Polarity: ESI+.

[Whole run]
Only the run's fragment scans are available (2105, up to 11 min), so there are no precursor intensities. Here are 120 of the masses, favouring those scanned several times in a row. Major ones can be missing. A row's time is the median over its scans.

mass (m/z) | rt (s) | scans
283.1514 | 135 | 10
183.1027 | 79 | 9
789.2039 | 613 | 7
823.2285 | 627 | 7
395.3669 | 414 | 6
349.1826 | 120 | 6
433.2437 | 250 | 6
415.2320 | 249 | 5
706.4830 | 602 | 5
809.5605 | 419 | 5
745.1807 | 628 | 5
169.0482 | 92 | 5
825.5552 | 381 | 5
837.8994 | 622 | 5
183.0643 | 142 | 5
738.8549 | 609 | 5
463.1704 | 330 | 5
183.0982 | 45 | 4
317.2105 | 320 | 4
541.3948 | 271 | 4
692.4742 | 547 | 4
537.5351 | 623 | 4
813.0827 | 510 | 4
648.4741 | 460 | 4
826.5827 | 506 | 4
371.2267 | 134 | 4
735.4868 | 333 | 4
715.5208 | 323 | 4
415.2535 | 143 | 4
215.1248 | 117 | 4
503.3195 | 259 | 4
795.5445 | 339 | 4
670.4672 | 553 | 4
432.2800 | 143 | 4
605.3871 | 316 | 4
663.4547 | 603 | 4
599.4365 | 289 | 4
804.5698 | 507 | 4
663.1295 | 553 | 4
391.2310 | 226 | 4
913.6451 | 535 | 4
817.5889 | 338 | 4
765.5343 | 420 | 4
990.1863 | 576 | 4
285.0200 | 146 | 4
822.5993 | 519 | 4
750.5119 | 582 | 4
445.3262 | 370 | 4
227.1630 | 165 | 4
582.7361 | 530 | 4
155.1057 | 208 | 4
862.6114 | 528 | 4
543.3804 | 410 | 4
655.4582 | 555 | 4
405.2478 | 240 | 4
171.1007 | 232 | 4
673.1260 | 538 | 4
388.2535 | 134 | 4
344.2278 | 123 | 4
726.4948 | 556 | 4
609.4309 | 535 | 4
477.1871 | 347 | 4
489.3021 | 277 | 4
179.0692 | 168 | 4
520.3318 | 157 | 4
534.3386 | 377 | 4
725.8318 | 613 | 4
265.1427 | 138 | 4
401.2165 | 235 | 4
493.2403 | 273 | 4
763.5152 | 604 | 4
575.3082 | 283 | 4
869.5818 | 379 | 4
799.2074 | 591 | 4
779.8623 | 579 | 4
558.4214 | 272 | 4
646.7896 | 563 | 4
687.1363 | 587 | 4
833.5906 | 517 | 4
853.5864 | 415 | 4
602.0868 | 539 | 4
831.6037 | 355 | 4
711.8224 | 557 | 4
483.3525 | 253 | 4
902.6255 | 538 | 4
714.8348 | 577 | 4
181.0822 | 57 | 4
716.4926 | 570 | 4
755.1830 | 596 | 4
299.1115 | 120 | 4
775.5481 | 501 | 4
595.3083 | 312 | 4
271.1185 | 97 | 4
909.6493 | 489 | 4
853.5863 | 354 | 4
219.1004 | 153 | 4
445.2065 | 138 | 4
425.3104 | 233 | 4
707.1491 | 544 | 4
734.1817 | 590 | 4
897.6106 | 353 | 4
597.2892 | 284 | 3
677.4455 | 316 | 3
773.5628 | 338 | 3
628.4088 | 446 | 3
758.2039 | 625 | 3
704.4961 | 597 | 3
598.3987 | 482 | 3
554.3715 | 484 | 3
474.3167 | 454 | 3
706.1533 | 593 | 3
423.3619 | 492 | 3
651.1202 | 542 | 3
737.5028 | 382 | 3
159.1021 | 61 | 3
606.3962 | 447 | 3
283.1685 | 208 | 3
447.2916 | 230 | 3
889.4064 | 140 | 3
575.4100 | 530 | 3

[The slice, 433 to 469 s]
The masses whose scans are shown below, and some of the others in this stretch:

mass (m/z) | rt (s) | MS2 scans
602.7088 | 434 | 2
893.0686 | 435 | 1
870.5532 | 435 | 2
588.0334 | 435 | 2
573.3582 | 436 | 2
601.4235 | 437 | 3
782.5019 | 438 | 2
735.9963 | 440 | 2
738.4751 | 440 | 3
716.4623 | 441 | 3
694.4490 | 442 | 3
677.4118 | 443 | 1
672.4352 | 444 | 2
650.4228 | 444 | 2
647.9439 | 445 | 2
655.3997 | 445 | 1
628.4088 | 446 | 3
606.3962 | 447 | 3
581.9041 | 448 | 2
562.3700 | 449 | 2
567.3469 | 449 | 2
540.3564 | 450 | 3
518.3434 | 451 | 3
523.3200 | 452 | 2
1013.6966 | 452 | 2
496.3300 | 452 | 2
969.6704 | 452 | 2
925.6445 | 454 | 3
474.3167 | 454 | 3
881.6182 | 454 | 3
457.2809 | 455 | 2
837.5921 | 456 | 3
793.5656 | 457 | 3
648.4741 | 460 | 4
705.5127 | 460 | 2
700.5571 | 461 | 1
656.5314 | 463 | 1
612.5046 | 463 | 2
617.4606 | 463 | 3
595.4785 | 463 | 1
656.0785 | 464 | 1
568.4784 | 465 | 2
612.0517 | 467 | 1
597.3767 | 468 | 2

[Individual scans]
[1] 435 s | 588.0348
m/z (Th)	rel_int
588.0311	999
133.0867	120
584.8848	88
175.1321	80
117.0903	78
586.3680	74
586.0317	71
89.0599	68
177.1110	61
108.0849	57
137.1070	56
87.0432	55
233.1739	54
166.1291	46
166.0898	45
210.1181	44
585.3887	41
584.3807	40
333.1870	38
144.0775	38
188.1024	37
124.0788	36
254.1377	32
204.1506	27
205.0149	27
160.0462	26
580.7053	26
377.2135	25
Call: Fragments with one fitting formula: 137.1070 C8H13N2+, 89.0599 C4H9O2+, 87.0432 C4H7O2+.

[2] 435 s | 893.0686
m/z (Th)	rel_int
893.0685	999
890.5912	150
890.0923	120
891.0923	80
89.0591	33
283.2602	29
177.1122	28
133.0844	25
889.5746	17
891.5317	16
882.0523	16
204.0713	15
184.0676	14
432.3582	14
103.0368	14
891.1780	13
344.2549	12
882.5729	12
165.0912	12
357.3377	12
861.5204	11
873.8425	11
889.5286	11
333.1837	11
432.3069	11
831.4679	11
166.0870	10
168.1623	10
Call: Fragments with one fitting formula: 165.0912 C10H13O2+, 89.0591 C4H9O2+.

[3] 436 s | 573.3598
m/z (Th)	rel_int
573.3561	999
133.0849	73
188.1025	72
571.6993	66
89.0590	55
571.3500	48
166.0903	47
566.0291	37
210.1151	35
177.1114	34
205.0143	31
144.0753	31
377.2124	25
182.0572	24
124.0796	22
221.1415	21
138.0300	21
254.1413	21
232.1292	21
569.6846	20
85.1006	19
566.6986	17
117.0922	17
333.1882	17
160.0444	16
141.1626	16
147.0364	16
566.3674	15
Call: Fragments with one fitting formula: 89.0590 C4H9O2+, 85.1006 C6H13+.

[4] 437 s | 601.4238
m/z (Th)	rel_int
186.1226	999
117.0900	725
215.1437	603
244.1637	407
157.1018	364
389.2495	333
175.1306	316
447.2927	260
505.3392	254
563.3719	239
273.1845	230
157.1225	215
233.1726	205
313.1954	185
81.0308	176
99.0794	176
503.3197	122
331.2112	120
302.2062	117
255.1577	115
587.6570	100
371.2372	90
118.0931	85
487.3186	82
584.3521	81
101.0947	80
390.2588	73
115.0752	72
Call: Fragments with one fitting formula: 157.1225 C9H17O2+, 115.0752 C6H11O2+.

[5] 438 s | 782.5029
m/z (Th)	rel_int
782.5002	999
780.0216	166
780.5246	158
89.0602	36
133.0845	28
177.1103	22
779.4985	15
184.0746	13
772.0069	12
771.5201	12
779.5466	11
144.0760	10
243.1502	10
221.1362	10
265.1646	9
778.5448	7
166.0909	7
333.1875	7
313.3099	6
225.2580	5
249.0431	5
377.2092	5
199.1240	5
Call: Fragments with one fitting formula: 144.0760 C5H10N3O2+, 89.0602 C4H9O2+.

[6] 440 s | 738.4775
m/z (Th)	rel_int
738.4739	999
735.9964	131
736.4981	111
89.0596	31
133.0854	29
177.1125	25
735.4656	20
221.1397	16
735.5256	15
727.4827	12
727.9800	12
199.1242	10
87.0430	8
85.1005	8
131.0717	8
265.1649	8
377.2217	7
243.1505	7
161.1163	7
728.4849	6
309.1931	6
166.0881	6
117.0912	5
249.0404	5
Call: Fragments with one fitting formula: 89.0596 C4H9O2+, 85.1005 C6H13+.

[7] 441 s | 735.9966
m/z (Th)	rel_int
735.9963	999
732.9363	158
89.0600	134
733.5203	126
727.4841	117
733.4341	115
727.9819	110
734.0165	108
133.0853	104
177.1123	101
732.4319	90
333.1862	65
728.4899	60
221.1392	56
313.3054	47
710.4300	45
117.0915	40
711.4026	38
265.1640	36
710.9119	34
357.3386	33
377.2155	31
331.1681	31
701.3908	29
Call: Fragments with one fitting formula: 117.0915 C6H13O2+, 89.0600 C4H9O2+.

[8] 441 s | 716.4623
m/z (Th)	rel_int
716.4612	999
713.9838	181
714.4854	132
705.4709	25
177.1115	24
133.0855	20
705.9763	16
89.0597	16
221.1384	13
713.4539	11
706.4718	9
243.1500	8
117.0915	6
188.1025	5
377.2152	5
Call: Best ion formula, uncertain: C34H70NO12S+. A better scan would help confirm this.

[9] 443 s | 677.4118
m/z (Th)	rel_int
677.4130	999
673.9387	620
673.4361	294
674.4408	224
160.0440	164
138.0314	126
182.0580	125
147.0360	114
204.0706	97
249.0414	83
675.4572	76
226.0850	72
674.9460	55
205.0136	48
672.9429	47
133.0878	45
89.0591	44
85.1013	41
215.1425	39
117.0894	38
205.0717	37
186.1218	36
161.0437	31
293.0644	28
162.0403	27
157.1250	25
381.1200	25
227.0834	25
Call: Fragments with one fitting formula: 89.0591 C4H9O2+, 85.1013 C6H13+.

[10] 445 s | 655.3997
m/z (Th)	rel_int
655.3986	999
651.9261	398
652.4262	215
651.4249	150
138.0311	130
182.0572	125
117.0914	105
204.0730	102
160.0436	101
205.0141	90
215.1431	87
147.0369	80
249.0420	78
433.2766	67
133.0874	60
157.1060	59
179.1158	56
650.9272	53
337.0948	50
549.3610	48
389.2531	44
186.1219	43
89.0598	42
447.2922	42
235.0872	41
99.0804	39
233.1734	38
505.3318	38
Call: Fragments with one fitting formula: 117.0914 C6H13O2+, 99.0804 C6H11O+, 89.0598 C4H9O2+.

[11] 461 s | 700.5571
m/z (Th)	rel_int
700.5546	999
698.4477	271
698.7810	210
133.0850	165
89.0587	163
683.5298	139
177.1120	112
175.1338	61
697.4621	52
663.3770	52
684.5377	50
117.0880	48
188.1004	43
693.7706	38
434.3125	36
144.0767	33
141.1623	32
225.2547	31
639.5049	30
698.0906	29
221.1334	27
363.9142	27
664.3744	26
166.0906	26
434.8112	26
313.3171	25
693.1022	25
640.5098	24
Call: Best ion formula, uncertain: C36H78NO11+. A better scan would help confirm this.

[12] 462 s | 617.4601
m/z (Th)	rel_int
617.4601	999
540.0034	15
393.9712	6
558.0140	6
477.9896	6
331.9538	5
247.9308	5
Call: Best ion formula, uncertain: C32H66NaO9+. Another ion of the same compound would help confirm this.

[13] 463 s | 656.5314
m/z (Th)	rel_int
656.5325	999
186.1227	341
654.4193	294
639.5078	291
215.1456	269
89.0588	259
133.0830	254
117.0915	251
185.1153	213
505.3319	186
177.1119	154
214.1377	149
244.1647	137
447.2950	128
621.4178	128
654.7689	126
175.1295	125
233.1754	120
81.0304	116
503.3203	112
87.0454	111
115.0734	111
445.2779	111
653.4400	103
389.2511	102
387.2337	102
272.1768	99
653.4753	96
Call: Ion formula C34H74NO10+; adduct and structure open. A better scan would help confirm this.

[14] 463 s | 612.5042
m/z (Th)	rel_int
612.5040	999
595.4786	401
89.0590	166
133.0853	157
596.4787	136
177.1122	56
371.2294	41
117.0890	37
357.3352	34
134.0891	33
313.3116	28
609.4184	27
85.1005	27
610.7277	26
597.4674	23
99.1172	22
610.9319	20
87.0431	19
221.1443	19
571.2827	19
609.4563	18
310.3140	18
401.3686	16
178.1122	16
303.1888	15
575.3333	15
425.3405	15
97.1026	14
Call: [M+NH4]+ of C32H66O9; a weak lead is CCCCCCCCCCCCCCCCOCCOCCOCCOCCOCCOCCOCCOCCO or something close to it. A better scan would help confirm this.
Fragment ions: 85.1005 C6H13+; 87.0431 C4H7O2+; 99.1172 C7H15+; 595.4786 C32H67O9+ (loss of NH3); 612.5040 C32H70NO9+ (precursor)

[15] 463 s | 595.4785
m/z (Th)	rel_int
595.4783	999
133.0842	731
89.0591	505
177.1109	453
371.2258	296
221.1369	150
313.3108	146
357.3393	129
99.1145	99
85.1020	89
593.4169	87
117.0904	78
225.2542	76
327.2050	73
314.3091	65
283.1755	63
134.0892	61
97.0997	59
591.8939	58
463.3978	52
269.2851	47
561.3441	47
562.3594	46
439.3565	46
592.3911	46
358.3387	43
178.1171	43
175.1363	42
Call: Comes out with scan 14, and together they fit one molecule, C32H66O9, as [M+NH4]+ there and [M+H]+ here. So this ion is probably C32H67O9+.
Structure candidates for C32H66O9 [M+H]+, most likely first: CCCCCCCCCCCCCCCCOCCOCCOCCOCCOCCOCCOCCOCCO, p=0.31; none of these, p=0.69
Fragment ions: 117.0904 C6H13O2+; 283.1755 C12H27O7+; 313.3108 C20H41O2+; 371.2258 C16H35O9+; 463.3978 C26H55O6+; 595.4783 C32H67O9+ (precursor)

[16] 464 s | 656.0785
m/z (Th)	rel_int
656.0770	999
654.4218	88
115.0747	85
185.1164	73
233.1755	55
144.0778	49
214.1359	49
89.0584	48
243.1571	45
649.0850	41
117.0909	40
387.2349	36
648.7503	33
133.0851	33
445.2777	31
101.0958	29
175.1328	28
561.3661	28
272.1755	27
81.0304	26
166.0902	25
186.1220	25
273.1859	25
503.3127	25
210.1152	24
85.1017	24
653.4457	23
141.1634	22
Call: Fragments with one fitting formula: 141.1634 C10H21+, 117.0909 C6H13O2+, 101.0958 C6H13O+, 85.1017 C6H13+.

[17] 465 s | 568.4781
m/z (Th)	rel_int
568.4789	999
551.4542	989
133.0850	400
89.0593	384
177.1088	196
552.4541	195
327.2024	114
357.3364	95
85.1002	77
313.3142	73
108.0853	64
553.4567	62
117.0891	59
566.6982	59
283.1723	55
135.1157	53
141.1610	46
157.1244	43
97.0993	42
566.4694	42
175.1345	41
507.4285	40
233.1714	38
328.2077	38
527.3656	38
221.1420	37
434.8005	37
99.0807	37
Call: Best ion formula, uncertain: C30H66NO8+. Another ion of the same compound would help confirm this.

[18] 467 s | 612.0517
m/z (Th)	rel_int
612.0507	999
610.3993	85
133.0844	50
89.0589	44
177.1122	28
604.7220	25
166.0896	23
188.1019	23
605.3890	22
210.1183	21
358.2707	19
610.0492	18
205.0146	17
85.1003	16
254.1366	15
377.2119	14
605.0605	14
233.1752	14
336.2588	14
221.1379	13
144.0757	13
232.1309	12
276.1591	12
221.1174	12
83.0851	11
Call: Fragments with one fitting formula: 89.0589 C4H9O2+, 85.1003 C6H13+, 83.0851 C6H11+.

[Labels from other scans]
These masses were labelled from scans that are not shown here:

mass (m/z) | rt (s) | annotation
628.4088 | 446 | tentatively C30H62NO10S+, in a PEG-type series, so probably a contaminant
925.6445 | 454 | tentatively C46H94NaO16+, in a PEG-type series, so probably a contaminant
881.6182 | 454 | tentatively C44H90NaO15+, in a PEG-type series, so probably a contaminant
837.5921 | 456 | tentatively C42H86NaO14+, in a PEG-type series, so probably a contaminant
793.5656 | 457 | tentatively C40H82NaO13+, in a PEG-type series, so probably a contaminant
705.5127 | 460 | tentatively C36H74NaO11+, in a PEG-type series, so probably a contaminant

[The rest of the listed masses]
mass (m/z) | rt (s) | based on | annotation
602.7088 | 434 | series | likely a PEG-type polymer or detergent, in a series 44.026 Da apart in neutral mass
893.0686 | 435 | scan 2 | unknown
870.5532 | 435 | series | likely a PEG-type polymer or detergent, in a series 44.026 Da apart in neutral mass
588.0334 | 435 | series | likely a PEG-type polymer or detergent, in a series 44.026 Da apart in neutral mass
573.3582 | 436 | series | likely a PEG-type polymer or detergent, in a series 44.026 Da apart in neutral mass
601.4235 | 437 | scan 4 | unknown
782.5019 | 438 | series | likely a PEG-type polymer or detergent, in a series 44.026 Da apart in neutral mass
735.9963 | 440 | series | likely a PEG-type polymer or detergent, in a series 44.026 Da apart in neutral mass
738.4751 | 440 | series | likely a PEG-type polymer or detergent, in a series 44.026 Da apart in neutral mass
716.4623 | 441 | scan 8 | tentatively C34H70NO12S+, in a PEG-type series, so probably a contaminant
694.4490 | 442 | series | likely a PEG-type polymer or detergent, in a series 44.026 Da apart in neutral mass
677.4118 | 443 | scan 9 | unknown
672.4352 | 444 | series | likely a PEG-type polymer or detergent, in a series 44.026 Da apart in neutral mass
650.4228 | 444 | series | likely a PEG-type polymer or detergent, in a series 44.026 Da apart in neutral mass
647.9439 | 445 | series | likely a PEG-type polymer or detergent, in a series 44.026 Da apart in neutral mass
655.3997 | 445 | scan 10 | unknown
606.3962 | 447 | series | likely a PEG-type polymer or detergent, in a series 44.026 Da apart in neutral mass
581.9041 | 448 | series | likely a PEG-type polymer or detergent, in a series 44.026 Da apart in neutral mass
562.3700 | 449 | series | likely a PEG-type polymer or detergent, in a series 44.026 Da apart in neutral mass
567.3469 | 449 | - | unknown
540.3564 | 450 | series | likely a PEG-type polymer or detergent, in a series 44.026 Da apart in neutral mass
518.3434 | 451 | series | likely a PEG-type polymer or detergent, in a series 44.026 Da apart in neutral mass
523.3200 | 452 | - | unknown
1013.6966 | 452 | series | likely a PEG-type polymer or detergent, in a series 44.026 Da apart in neutral mass
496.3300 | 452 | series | likely a PEG-type polymer or detergent, in a series 44.026 Da apart in neutral mass
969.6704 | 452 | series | likely a PEG-type polymer or detergent, in a series 44.026 Da apart in neutral mass
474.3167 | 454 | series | likely a PEG-type polymer or detergent, in a series 44.026 Da apart in neutral mass
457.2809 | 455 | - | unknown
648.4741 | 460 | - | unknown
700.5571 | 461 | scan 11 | tentatively C36H78NO11+
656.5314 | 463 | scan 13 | probably C34H74NO10+
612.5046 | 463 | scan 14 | tentatively CCCCCCCCCCCCCCCCOCCOCCOCCOCCOCCOCCOCCOCCO or an isomer, C32H66O9 [M+NH4]+, usually a lab contaminant
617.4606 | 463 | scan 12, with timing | probably [M+Na]+ of the molecule that gives 612.5046 (tentatively CCCCCCCCCCCCCCCCOCCOCCOCCOCCOCCOCCOCCOCCO or an isomer), usually a lab contaminant
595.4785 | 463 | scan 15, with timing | probably [M+H]+ of the molecule that gives 612.5046 (tentatively CCCCCCCCCCCCCCCCOCCOCCOCCOCCOCCOCCOCCOCCO or an isomer), usually a lab contaminant
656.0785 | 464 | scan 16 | unknown
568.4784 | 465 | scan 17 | tentatively C30H66NO8+
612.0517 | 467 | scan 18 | unknown
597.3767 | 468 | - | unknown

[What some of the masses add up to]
- At 463 s, 3 masses probably come from one molecule, tentatively CCCCCCCCCCCCCCCCOCCOCCOCCOCCOCCOCCOCCOCCO or an isomer (C32H66O9), usually a lab contaminant: 612.5046 [M+NH4]+, 595.4785 [M+H]+ and 617.4606 [M+Na]+.